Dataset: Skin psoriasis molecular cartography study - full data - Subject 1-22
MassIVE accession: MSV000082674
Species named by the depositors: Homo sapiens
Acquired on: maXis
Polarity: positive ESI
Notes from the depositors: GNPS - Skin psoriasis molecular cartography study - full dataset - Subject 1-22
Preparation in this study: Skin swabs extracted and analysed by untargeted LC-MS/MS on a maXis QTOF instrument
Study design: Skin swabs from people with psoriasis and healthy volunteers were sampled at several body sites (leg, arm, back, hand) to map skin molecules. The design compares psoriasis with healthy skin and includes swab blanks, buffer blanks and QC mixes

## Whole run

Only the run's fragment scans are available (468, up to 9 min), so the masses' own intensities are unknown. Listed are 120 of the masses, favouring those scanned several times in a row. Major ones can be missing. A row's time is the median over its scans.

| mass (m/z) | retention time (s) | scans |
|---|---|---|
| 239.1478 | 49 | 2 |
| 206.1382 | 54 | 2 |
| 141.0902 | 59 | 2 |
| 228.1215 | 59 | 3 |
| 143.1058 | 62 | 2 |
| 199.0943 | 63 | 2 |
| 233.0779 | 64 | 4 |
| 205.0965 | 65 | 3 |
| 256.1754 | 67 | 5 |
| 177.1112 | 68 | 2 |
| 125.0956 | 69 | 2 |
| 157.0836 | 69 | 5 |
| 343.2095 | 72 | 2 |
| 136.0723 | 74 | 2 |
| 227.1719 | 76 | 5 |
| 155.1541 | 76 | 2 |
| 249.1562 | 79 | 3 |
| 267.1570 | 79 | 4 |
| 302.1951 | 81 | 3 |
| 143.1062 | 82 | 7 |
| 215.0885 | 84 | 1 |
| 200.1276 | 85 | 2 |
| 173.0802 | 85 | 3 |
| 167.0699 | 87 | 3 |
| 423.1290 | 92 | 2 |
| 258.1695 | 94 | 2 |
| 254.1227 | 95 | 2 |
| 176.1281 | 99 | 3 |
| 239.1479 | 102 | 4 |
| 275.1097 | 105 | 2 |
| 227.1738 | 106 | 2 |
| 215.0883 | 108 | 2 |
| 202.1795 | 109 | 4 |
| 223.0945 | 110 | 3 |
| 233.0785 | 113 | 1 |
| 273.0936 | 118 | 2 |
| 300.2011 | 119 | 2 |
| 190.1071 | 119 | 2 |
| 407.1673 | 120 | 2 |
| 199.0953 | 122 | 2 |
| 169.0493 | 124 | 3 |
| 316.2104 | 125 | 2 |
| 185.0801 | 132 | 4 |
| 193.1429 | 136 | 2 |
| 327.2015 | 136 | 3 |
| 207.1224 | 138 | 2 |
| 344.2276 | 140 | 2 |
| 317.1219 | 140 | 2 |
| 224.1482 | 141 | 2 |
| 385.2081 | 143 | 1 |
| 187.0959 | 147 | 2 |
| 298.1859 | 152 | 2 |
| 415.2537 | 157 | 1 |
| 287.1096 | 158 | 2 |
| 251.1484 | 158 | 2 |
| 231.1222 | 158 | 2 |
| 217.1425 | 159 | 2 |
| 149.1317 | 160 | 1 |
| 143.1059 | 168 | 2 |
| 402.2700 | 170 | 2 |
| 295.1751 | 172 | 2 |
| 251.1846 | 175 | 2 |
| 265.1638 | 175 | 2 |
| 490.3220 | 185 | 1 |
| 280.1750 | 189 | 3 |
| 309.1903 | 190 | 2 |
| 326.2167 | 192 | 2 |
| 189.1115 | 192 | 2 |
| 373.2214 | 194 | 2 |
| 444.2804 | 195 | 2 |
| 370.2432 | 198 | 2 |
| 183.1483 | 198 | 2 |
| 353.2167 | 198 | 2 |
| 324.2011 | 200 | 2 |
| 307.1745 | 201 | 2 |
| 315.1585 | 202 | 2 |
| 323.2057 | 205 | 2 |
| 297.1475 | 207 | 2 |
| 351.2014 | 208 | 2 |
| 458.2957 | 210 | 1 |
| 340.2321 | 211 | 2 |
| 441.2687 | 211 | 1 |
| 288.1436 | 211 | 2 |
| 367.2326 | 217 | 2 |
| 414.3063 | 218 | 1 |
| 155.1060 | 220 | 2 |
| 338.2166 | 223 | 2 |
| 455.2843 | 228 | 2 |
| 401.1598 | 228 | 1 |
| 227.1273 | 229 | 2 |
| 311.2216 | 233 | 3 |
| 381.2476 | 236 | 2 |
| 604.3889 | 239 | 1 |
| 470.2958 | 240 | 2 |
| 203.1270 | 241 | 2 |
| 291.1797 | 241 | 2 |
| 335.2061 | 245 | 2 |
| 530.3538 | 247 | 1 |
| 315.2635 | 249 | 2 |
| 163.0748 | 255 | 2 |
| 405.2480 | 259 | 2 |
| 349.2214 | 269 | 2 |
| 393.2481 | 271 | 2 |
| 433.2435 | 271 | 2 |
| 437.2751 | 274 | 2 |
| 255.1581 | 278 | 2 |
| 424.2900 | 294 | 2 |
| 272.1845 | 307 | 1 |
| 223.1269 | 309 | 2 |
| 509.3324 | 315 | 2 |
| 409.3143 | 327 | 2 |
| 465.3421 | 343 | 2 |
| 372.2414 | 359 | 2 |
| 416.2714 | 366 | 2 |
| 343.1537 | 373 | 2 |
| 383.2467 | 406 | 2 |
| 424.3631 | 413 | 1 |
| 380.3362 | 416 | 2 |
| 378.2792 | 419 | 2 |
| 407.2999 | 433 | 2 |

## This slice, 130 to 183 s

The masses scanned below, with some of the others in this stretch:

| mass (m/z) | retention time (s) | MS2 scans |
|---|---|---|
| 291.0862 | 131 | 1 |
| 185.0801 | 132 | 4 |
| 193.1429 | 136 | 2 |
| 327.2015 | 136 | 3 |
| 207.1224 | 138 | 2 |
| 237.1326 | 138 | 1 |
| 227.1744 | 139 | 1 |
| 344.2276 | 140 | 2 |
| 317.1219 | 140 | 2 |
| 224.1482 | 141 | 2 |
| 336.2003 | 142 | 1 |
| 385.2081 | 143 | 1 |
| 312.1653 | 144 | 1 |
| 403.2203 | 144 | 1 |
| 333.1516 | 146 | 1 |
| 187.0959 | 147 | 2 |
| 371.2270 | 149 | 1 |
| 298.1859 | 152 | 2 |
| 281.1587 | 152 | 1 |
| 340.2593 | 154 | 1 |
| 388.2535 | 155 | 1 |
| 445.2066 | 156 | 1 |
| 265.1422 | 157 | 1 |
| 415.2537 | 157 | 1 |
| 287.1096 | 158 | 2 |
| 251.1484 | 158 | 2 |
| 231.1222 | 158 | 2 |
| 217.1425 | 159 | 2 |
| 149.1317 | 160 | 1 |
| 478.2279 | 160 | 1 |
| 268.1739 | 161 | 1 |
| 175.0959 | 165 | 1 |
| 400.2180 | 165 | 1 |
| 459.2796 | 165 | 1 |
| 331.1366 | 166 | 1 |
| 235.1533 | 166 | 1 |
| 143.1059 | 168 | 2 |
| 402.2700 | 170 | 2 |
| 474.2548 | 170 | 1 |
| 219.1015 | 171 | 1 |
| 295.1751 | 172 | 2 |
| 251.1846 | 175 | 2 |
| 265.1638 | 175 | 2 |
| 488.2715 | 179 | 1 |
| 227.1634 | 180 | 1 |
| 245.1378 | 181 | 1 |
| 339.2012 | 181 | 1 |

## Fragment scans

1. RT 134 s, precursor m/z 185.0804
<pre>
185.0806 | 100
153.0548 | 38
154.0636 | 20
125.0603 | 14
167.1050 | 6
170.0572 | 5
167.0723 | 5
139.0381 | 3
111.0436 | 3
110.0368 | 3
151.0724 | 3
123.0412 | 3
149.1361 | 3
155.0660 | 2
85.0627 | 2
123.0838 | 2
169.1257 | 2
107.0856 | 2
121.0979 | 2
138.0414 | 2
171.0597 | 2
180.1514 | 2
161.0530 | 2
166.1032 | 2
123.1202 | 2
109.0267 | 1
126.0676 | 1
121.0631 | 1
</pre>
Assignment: [M+H]+ of C9H12O4; probably 3,4,5-Trimethoxyphenol, COc1cc(O)cc(OC)c1OC or a near isomer. (p = 0.74). Likely class: Phenols. This scan alone may not settle the call.
Assigned peaks:
- 107.0856 = C8H11+
- 111.0436 = C6H7O2+
- 125.0603 = C7H9O2+
- 139.0381 = C7H7O3+
- 153.0548 = C8H9O3+
- 170.0572 = C8H10O4+•
- 185.0806 = C9H13O4+ (precursor)
Candidates for C9H12O4 [M+H]+, with the chance of each:
- 3,4,5-Trimethoxyphenol, COc1cc(O)cc(OC)c1OC, p=31%
- 2,4,5-trimethoxyphenol, COc1cc(OC)c(OC)cc1O, p=14%
- 2,3,5-trimethoxyphenol, COc1cc(O)c(OC)c(OC)c1, p=4%
- 2,4,6-Trimethoxyphenol, COc1cc(OC)c(O)c(OC)c1, p=4%
- none of these, p=47%

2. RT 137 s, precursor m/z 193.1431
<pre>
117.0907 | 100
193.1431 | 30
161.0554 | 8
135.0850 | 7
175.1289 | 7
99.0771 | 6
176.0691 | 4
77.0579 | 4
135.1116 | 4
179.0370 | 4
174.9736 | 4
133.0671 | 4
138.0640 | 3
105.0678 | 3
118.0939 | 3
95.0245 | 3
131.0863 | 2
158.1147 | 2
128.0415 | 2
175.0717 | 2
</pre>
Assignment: Best ion formula, uncertain: C9H21O4+. This scan alone may not settle the call. (p = 0.78).
Assigned peaks:
- 117.0907 = C6H13O2+
- 193.1431 = C9H21O4+ (precursor)

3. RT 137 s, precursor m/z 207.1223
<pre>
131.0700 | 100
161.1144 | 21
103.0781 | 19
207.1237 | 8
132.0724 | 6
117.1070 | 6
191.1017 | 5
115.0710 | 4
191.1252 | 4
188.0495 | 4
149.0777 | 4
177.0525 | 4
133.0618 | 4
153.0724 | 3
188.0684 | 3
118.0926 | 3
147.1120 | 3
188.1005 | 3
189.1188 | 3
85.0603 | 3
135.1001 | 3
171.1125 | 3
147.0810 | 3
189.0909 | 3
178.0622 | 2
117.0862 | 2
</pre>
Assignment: Composition C9H19O5+; not identified further. This ion alone may not settle the call. (p = 0.95).
Assigned peaks:
- 131.0700 = C6H11O3+
- 207.1237 = C9H19O5+ (precursor)

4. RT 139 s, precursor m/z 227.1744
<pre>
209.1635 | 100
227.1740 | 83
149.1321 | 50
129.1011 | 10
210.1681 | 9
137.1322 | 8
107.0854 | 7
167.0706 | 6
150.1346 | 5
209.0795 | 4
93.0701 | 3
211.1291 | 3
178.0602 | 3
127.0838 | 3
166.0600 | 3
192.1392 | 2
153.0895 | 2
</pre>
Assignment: Composition C12H23N2O2+; not identified further. (p = 0.94).
Assigned peaks:
- 107.0854 = C8H11+
- 129.1011 = C6H13N2O+
- 137.1322 = C10H17+
- 149.1321 = C11H17+
- 209.1635 = C12H21N2O+
- 227.1740 = C12H23N2O2+ (precursor)

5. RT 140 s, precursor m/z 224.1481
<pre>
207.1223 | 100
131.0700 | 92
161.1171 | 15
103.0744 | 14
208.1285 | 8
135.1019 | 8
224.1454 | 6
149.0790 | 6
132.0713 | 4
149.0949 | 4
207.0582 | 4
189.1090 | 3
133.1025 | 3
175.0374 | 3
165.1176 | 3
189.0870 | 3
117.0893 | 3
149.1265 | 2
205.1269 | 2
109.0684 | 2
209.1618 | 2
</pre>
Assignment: C9H22NO5+; most likely C9H18O5 as [M+NH4]+. No structure assigned. (p = 0.97).
Assigned peaks:
- 103.0744 = C5H11O2+
- 131.0700 = C6H11O3+
- 135.1019 = C6H15O3+
- 161.1171 = C8H17O3+
- 207.1223 = C9H19O5+

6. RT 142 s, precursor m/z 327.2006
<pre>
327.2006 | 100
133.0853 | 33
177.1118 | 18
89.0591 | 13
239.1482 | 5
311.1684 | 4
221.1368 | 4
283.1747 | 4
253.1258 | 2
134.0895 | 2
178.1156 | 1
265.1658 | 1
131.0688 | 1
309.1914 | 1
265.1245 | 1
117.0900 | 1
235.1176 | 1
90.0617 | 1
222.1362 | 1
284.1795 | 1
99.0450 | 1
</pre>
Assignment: Composition C14H31O8+; not identified further. (p = 1.00). Likely class: Organooxygen compounds.
Assigned peaks:
- 89.0591 = C4H9O2+
- 133.0853 = C6H13O3+
- 177.1118 = C8H17O4+
- 221.1368 = C10H21O5+
- 239.1482 = C10H23O6+
- 253.1258 = C10H21O7+
- 283.1747 = C12H27O7+
- 311.1684 = C13H27O8+
- 327.2006 = C14H31O8+ (precursor)

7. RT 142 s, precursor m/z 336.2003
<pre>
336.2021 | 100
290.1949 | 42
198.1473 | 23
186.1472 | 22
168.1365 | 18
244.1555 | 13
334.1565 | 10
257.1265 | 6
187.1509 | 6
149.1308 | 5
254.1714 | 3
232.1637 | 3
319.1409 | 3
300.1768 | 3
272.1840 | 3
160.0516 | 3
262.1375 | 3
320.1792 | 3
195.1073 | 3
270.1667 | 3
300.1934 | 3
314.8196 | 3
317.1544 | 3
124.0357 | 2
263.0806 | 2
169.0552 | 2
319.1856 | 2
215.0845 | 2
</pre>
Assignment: Candidate ion formulas, none certain: C19H30NO2S+, score 0.10. Neutral losses: CH2O2 to 290.1949.

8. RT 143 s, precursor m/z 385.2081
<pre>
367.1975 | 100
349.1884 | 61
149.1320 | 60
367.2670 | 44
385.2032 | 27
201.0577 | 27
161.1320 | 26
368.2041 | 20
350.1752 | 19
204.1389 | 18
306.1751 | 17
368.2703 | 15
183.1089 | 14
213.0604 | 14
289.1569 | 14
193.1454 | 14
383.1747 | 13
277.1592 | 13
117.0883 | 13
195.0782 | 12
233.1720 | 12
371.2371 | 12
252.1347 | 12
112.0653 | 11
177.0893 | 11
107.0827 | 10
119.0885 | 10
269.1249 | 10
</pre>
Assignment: Candidate ion formulas, none certain: C17H29N4O6+, score 0.18. Neutral losses: H2O to 367.1975, 2 H2O to 349.1884. Low-mass fragments fit 161.1320 C12H17+, 149.1320 C11H17+.

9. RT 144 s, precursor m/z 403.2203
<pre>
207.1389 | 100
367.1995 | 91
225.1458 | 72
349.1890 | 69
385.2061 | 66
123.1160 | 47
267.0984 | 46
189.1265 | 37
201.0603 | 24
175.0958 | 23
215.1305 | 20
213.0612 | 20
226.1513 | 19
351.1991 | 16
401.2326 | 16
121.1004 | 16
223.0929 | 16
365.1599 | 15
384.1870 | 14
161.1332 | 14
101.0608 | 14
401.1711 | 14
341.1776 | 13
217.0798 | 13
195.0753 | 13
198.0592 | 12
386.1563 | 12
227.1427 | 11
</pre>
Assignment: Candidate ion formulas, none certain: C20H32N2NaO5+, score 0.26. Neutral losses: 2 H2O to 367.1995, 3 H2O to 349.1890. Low-mass fragments fit 161.1332 C12H17+, 121.1004 C9H13+, 101.0608 C5H9O2+.

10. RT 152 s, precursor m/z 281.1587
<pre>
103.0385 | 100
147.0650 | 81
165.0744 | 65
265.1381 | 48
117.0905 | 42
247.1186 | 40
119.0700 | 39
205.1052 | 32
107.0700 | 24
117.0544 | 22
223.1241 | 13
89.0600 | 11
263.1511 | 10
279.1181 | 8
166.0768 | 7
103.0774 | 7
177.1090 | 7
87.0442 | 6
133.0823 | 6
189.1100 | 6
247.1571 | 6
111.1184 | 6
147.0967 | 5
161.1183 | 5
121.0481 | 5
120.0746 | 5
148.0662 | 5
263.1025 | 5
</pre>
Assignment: Composition C12H25O7+; not identified further. (p = 0.97). Likely class: Carboxylic acids and derivatives.
Assigned peaks:
- 87.0442 = C4H7O2+
- 89.0600 = C4H9O2+
- 103.0385 = C4H7O3+
- 107.0700 = C4H11O3+
- 117.0544 = C5H9O3+
- 117.0905 = C6H13O2+
- 119.0700 = C5H11O3+
- 121.0481 = C4H9O4+
- 147.0650 = C6H11O4+
- 165.0744 = C6H13O5+
- 205.1052 = C9H17O5+
- 247.1186 = C11H19O6+

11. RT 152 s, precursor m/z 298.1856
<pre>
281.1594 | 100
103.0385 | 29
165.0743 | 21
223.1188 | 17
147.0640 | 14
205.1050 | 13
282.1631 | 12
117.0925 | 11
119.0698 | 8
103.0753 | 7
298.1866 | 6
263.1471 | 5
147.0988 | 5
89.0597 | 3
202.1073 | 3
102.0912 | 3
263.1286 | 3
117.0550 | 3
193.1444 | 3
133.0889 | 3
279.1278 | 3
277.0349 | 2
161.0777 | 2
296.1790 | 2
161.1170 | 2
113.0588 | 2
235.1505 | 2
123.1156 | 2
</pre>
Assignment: C12H28NO7+; most likely C12H24O7 as [M+NH4]+. No structure assigned. (p = 0.95). Likely class: Carboxylic acids and derivatives.
Assigned peaks:
- 103.0385 = C4H7O3+
- 103.0753 = C5H11O2+
- 119.0698 = C5H11O3+
- 147.0640 = C6H11O4+
- 165.0743 = C6H13O5+
- 223.1188 = C9H19O6+
- 263.1471 = C12H23O6+
- 281.1594 = C12H25O7+
- 298.1866 = C12H28NO7+ (precursor)

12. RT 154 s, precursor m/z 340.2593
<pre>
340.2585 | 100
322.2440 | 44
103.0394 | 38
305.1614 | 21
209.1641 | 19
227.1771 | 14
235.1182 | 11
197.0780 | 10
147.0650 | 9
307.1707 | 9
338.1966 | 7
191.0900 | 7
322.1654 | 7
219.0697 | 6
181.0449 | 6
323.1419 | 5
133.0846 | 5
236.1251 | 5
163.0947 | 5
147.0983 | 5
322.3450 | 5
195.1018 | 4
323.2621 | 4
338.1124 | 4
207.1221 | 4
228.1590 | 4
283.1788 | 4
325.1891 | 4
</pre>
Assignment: Low-mass fragments fit 103.0394 C4H7O3+.

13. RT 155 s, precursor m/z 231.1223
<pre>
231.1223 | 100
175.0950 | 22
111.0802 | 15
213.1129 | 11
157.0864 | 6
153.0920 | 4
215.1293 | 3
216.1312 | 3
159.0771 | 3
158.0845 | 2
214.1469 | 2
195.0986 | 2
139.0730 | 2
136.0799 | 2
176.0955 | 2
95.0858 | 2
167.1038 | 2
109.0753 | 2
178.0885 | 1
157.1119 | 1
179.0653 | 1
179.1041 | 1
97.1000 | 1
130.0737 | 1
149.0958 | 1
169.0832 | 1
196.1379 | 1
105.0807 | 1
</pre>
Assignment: Best ion formula, uncertain: C11H19O5+. (p = 0.86).
Assigned peaks:
- 95.0858 = C7H11+
- 97.1000 = C7H13+
- 111.0802 = C7H11O+
- 149.0958 = C10H13O+
- 157.0864 = C8H13O3+
- 175.0950 = C8H15O4+
- 213.1129 = C11H17O4+
- 231.1223 = C11H19O5+ (precursor)

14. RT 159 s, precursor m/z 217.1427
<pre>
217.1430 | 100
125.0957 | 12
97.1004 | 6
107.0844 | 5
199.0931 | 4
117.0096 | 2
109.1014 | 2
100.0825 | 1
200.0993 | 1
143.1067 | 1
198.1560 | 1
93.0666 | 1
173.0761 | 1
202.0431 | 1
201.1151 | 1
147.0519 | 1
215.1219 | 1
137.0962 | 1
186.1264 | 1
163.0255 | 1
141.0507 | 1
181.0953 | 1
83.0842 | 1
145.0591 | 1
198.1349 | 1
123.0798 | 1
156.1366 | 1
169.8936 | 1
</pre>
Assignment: C11H21O4+; most likely C11H20O4 as [M+H]+. No structure assigned. (p = 0.86).
Assigned peaks:
- 83.0842 = C6H11+
- 97.1004 = C7H13+
- 107.0844 = C8H11+
- 109.1014 = C8H13+
- 123.0798 = C8H11O+
- 125.0957 = C8H13O+
- 137.0962 = C9H13O+
- 143.1067 = C8H15O2+
- 217.1430 = C11H21O4+ (precursor)
Candidates for C11H20O4 [M+H]+, with the chance of each:
- Dimethyl azelate, COC(=O)CCCCCCCC(=O)OC, p=10%
- none of these, p=90%

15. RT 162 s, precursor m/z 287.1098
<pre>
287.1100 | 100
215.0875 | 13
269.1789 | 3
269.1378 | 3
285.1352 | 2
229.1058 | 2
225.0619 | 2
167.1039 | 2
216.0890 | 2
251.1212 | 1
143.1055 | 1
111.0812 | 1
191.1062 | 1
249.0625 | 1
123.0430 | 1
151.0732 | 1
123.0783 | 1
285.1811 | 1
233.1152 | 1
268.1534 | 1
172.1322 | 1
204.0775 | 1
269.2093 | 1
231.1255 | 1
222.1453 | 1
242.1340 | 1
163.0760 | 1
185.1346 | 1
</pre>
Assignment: Best ion formula, uncertain: C11H20NaO7+. (p = 0.57).
Assigned peaks:
- 111.0812 = C7H11O+
- 123.0430 = C7H7O2+
- 123.0783 = C6H12NaO+
- 143.1055 = C8H15O2+
- 151.0732 = C7H12NaO2+
- 163.0760 = C10H11O2+
- 167.1039 = C8H16NaO2+
- 215.0875 = C8H16NaO5+
- 287.1100 = C11H20NaO7+ (precursor)
Candidates for C11H20O7 [M+Na]+, with the chance of each:
- COC(=O)CCOCCOCCOCCC(=O)O, p=15%
- none of these, p=85%

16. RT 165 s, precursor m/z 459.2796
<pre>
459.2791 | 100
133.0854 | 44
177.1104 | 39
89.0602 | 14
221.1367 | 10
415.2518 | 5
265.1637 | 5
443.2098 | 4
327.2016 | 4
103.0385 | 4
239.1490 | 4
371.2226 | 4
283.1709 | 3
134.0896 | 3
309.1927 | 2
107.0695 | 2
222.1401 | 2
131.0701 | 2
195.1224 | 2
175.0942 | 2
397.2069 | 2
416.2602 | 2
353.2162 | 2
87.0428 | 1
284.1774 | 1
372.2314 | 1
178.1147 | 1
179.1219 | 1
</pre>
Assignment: decaethylene glycol, C20H42O11, [M+H]+, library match (level 2). SMILES OCCOCCOCCOCCOCCOCCOCCOCCOCCOCCO. Compound class: Organic oxygen compounds / Organooxygen compounds.
Assigned peaks:
- 87.0428 = C4H7O2+
- 89.0602 = C4H9O2+ (piece *CCOCCO)
- 107.0695 = C4H11O3+ (piece *OCCOCCO)
- 131.0701 = C6H11O3+
- 133.0854 = C6H13O3+ (piece *CCOCCOCCO)
- 177.1104 = C8H17O4+ (piece *CCOCCOCCOCCO)
- 195.1224 = C8H19O5+ (piece *OCCOCCOCCOCCO)
- 221.1367 = C10H21O5+ (piece *CCOCCOCCOCCOCCO)
- 239.1490 = C10H23O6+ (piece *OCCOCCOCCOCCOCCO)
- 265.1637 = C12H25O6+ (piece *CCOCCOCCOCCOCCOCCO)
- 327.2016 = C14H31O8+ (piece *OCCOCCOCCOCCOCCOCCOCCO)
- 353.2162 = C16H33O8+ (piece *CCOCCOCCOCCOCCOCCOCCOCCO)
- 415.2518 = C18H39O10+
- 459.2791 = C20H43O11+ (precursor)

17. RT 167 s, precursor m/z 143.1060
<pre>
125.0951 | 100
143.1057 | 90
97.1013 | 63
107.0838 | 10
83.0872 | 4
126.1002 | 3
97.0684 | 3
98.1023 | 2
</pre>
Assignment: Composition C8H15O2+; not identified further. May be an in-source fragment. (p = 0.97).
Assigned peaks:
- 97.1013 = C7H13+
- 125.0951 = C8H13O+
- 143.1057 = C8H15O2+ (precursor)

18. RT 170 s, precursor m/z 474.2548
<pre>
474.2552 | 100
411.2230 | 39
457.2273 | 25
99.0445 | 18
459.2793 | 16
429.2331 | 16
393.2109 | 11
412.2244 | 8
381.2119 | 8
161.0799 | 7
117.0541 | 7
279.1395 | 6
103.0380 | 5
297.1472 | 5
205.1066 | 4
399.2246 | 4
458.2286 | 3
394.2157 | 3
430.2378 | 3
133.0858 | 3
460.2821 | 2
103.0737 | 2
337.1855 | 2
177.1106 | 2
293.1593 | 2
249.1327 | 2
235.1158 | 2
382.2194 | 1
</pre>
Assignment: C19H40NO12+; most likely C19H36O12 as [M+NH4]+. No structure assigned. (p = 0.91). Likely class: Carboxylic acids and derivatives.
Assigned peaks:
- 99.0445 = C5H7O2+
- 103.0380 = C4H7O3+
- 117.0541 = C5H9O3+
- 133.0858 = C6H13O3+
- 161.0799 = C7H13O4+
- 177.1106 = C8H17O4+
- 205.1066 = C9H17O5+
- 235.1158 = C10H19O6+
- 249.1327 = C11H21O6+
- 293.1593 = C13H25O7+
- 337.1855 = C15H29O8+
- 381.2119 = C17H33O9+
- 393.2109 = C18H33O9+
- 399.2246 = C17H35O10+
- 411.2230 = C18H35O10+
- 429.2331 = C18H37O11+
- 457.2273 = C19H37O12+
- 474.2552 = C19H40NO12+ (precursor)

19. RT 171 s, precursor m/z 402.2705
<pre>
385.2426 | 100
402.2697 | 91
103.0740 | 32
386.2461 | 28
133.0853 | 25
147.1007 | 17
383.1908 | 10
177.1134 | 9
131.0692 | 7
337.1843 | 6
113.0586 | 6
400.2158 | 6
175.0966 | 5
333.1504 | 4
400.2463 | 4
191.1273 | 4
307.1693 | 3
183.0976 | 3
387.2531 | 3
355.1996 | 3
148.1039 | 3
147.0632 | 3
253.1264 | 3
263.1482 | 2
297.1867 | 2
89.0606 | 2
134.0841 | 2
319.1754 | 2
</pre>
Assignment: Tentatively COCCOCCOCCOCCOCCOCCOCCOCCO (C17H36O9, [M+NH4]+). (p = 0.50).
Assigned peaks:
- 103.0740 = C5H11O2+
- 113.0586 = C6H9O2+
- 131.0692 = C6H11O3+
- 133.0853 = C6H13O3+
- 147.1007 = C7H15O3+
- 175.0966 = C8H15O4+
- 191.1273 = C9H19O4+
- 385.2426 = C17H37O9+
- 402.2697 = C17H40NO9+ (precursor)
Candidates for C17H36O9 [M+NH4]+, with the chance of each:
- COCCOCCOCCOCCOCCOCCOCCOCCO, p=50%
- none of these, p=50%

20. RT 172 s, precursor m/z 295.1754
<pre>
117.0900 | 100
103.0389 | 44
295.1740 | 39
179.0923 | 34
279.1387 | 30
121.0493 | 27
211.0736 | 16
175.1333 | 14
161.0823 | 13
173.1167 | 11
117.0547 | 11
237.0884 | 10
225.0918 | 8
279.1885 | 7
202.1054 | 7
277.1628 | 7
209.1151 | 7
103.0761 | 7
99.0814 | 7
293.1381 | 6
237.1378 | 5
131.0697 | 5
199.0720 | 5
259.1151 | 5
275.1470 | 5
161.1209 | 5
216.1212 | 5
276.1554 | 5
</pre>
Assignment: C13H27O7+; most likely C13H26O7 as [M+H]+. No structure assigned. (p = 0.81).
Assigned peaks:
- 99.0814 = C6H11O+
- 103.0389 = C4H7O3+
- 103.0761 = C5H11O2+
- 117.0547 = C5H9O3+
- 117.0900 = C6H13O2+
- 121.0493 = C4H9O4+
- 131.0697 = C6H11O3+
- 173.1167 = C9H17O3+
- 175.1333 = C9H19O3+
- 179.0923 = C7H15O5+
- 277.1628 = C13H25O6+
- 295.1740 = C13H27O7+ (precursor)

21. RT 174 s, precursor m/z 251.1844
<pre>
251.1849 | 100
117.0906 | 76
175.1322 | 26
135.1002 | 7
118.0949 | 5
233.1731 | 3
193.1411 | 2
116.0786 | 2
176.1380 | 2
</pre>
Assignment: C12H27O5+; most likely C12H26O5 as [M+H]+. No structure assigned. (p = 0.99). Likely class: Organooxygen compounds.
Assigned peaks:
- 117.0906 = C6H13O2+
- 135.1002 = C6H15O3+
- 175.1322 = C9H19O3+
- 251.1849 = C12H27O5+ (precursor)
Candidates for C12H26O5 [M+H]+, with the chance of each:
- CC(O)COCC(C)OC(C)COCC(C)O, p=29%
- Tetrapropylene glycol, CC(O)COC(C)COC(C)COC(C)CO, p=18%
- CC(O)COC(C)COCC(C)OCC(C)O, p=17%
- 1-[2-[2-(2-hydroxypropoxy)propoxy]propoxy]propan-2-ol, CC(O)COCC(C)OCC(C)OCC(C)O, p=9%
- 3-[3-[3-(3-hydroxypropoxy)propoxy]propoxy]propan-1-ol, OCCCOCCCOCCCOCCCO, p=9%
- none of these, p=18%

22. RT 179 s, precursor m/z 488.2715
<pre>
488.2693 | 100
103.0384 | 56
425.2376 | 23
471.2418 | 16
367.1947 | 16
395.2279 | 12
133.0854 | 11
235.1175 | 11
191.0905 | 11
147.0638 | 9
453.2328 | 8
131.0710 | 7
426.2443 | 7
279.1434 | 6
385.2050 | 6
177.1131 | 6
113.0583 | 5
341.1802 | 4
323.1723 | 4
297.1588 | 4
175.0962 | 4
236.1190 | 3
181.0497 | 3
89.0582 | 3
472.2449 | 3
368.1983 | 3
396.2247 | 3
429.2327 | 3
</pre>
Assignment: C20H42NO12+; most likely C20H38O12 as [M+NH4]+. No structure assigned. (p = 0.95). Likely class: Carboxylic acids and derivatives.
Assigned peaks:
- 103.0384 = C4H7O3+
- 113.0583 = C6H9O2+
- 131.0710 = C6H11O3+
- 133.0854 = C6H13O3+
- 147.0638 = C6H11O4+
- 175.0962 = C8H15O4+
- 177.1131 = C8H17O4+
- 181.0497 = C9H9O4+
- 191.0905 = C8H15O5+
- 235.1175 = C10H19O6+
- 279.1434 = C12H23O7+
- 341.1802 = C14H29O9+
- 367.1947 = C16H31O9+
- 385.2050 = C16H33O10+
- 395.2279 = C18H35O9+
- 396.2247 = C17H34NO9+
- 425.2376 = C19H37O10+
- 429.2327 = C18H37O11+
- 453.2328 = C20H37O11+
- 471.2418 = C20H39O12+
- 488.2693 = C20H42NO12+ (precursor)

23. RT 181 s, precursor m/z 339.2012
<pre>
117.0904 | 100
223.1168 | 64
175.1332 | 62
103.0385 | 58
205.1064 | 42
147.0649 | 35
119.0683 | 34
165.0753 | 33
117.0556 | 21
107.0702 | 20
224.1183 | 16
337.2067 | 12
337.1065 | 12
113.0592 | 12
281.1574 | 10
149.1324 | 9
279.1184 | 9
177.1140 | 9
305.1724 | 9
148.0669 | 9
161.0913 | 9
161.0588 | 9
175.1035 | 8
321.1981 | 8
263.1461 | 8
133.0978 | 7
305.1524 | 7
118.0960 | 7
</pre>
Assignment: C15H31O8+; most likely C15H30O8 as [M+H]+. No structure assigned. (p = 0.95).
Assigned peaks:
- 103.0385 = C4H7O3+
- 107.0702 = C4H11O3+
- 113.0592 = C6H9O2+
- 117.0556 = C5H9O3+
- 117.0904 = C6H13O2+
- 147.0649 = C6H11O4+
- 149.1324 = C11H17+
- 161.0588 = C10H9O2+
- 165.0753 = C6H13O5+
- 175.1332 = C9H19O3+
- 205.1064 = C9H17O5+
- 223.1168 = C9H19O6+
- 281.1574 = C12H25O7+

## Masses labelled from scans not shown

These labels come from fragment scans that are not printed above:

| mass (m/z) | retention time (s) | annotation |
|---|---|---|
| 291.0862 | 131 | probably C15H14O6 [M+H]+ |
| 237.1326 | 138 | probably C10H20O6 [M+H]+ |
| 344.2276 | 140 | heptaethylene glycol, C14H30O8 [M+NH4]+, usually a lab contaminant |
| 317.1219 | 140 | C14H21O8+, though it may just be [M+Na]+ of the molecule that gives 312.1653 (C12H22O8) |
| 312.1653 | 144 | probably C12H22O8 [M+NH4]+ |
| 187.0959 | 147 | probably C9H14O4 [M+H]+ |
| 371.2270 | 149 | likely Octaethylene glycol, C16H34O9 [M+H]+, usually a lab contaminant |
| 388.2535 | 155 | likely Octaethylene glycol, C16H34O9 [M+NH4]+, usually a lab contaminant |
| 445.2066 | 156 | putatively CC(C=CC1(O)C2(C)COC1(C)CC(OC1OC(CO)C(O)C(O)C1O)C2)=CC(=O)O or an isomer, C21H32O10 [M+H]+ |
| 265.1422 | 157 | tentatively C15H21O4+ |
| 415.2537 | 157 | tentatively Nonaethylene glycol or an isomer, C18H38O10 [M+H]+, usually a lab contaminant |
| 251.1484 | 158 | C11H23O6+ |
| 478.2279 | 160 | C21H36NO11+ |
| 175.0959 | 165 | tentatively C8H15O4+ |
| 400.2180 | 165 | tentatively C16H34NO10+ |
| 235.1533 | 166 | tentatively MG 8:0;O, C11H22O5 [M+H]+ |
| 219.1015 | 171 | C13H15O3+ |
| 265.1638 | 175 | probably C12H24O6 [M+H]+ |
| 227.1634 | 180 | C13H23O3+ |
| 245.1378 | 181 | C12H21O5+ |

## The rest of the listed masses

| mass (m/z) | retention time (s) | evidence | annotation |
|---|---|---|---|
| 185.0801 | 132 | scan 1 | likely 3,4,5-Trimethoxyphenol or an isomer, C9H12O4 [M+H]+ |
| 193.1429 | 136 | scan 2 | tentatively C9H21O4+ |
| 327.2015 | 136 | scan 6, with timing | probably [M+H]+ of the molecule that gives 344.2276 (heptaethylene glycol), usually a lab contaminant |
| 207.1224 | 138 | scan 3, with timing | probably [M+H]+ of the molecule that gives 224.1482 (C9H18O5) |
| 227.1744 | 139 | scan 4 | C12H23N2O2+ |
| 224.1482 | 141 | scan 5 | probably C9H18O5 [M+NH4]+ |
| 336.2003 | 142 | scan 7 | no label |
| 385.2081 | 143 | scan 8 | no label |
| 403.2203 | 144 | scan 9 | no label |
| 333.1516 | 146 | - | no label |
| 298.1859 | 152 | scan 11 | probably C12H24O7 [M+NH4]+ |
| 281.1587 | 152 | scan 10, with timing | probably [M+H]+ of the molecule that gives 298.1859 (C12H24O7) |
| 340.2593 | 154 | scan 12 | no label |
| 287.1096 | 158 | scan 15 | tentatively C11H20NaO7+ |
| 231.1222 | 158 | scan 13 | tentatively C11H19O5+ |
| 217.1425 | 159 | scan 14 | probably C11H20O4 [M+H]+ |
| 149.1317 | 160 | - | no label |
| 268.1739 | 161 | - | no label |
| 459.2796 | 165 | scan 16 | putatively decaethylene glycol, C20H42O11 [M+H]+, usually a lab contaminant |
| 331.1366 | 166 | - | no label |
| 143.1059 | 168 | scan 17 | probably C8H15O2+ |
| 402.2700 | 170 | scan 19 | tentatively COCCOCCOCCOCCOCCOCCOCCOCCO, C17H36O9 [M+NH4]+, usually a lab contaminant |
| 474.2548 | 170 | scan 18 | probably C19H36O12 [M+NH4]+ |
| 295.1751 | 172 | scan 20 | probably C13H26O7 [M+H]+ |
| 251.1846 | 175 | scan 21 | probably C12H26O5 [M+H]+ |
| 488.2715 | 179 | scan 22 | probably C20H38O12 [M+NH4]+ |
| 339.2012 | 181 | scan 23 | probably C15H30O8 [M+H]+ |

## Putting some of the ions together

- At 140 s, 2 masses probably come from one molecule, heptaethylene glycol (C14H30O8), usually a lab contaminant: 344.2276 [M+NH4]+ and 327.2015 [M+H]+.
- At 141 s, 2 masses probably come from one molecule, C9H18O5: 224.1482 [M+NH4]+ and 207.1224 [M+H]+.
- At 152 s, 2 masses probably come from one molecule, C12H24O7: 298.1859 [M+NH4]+ and 281.1587 [M+H]+.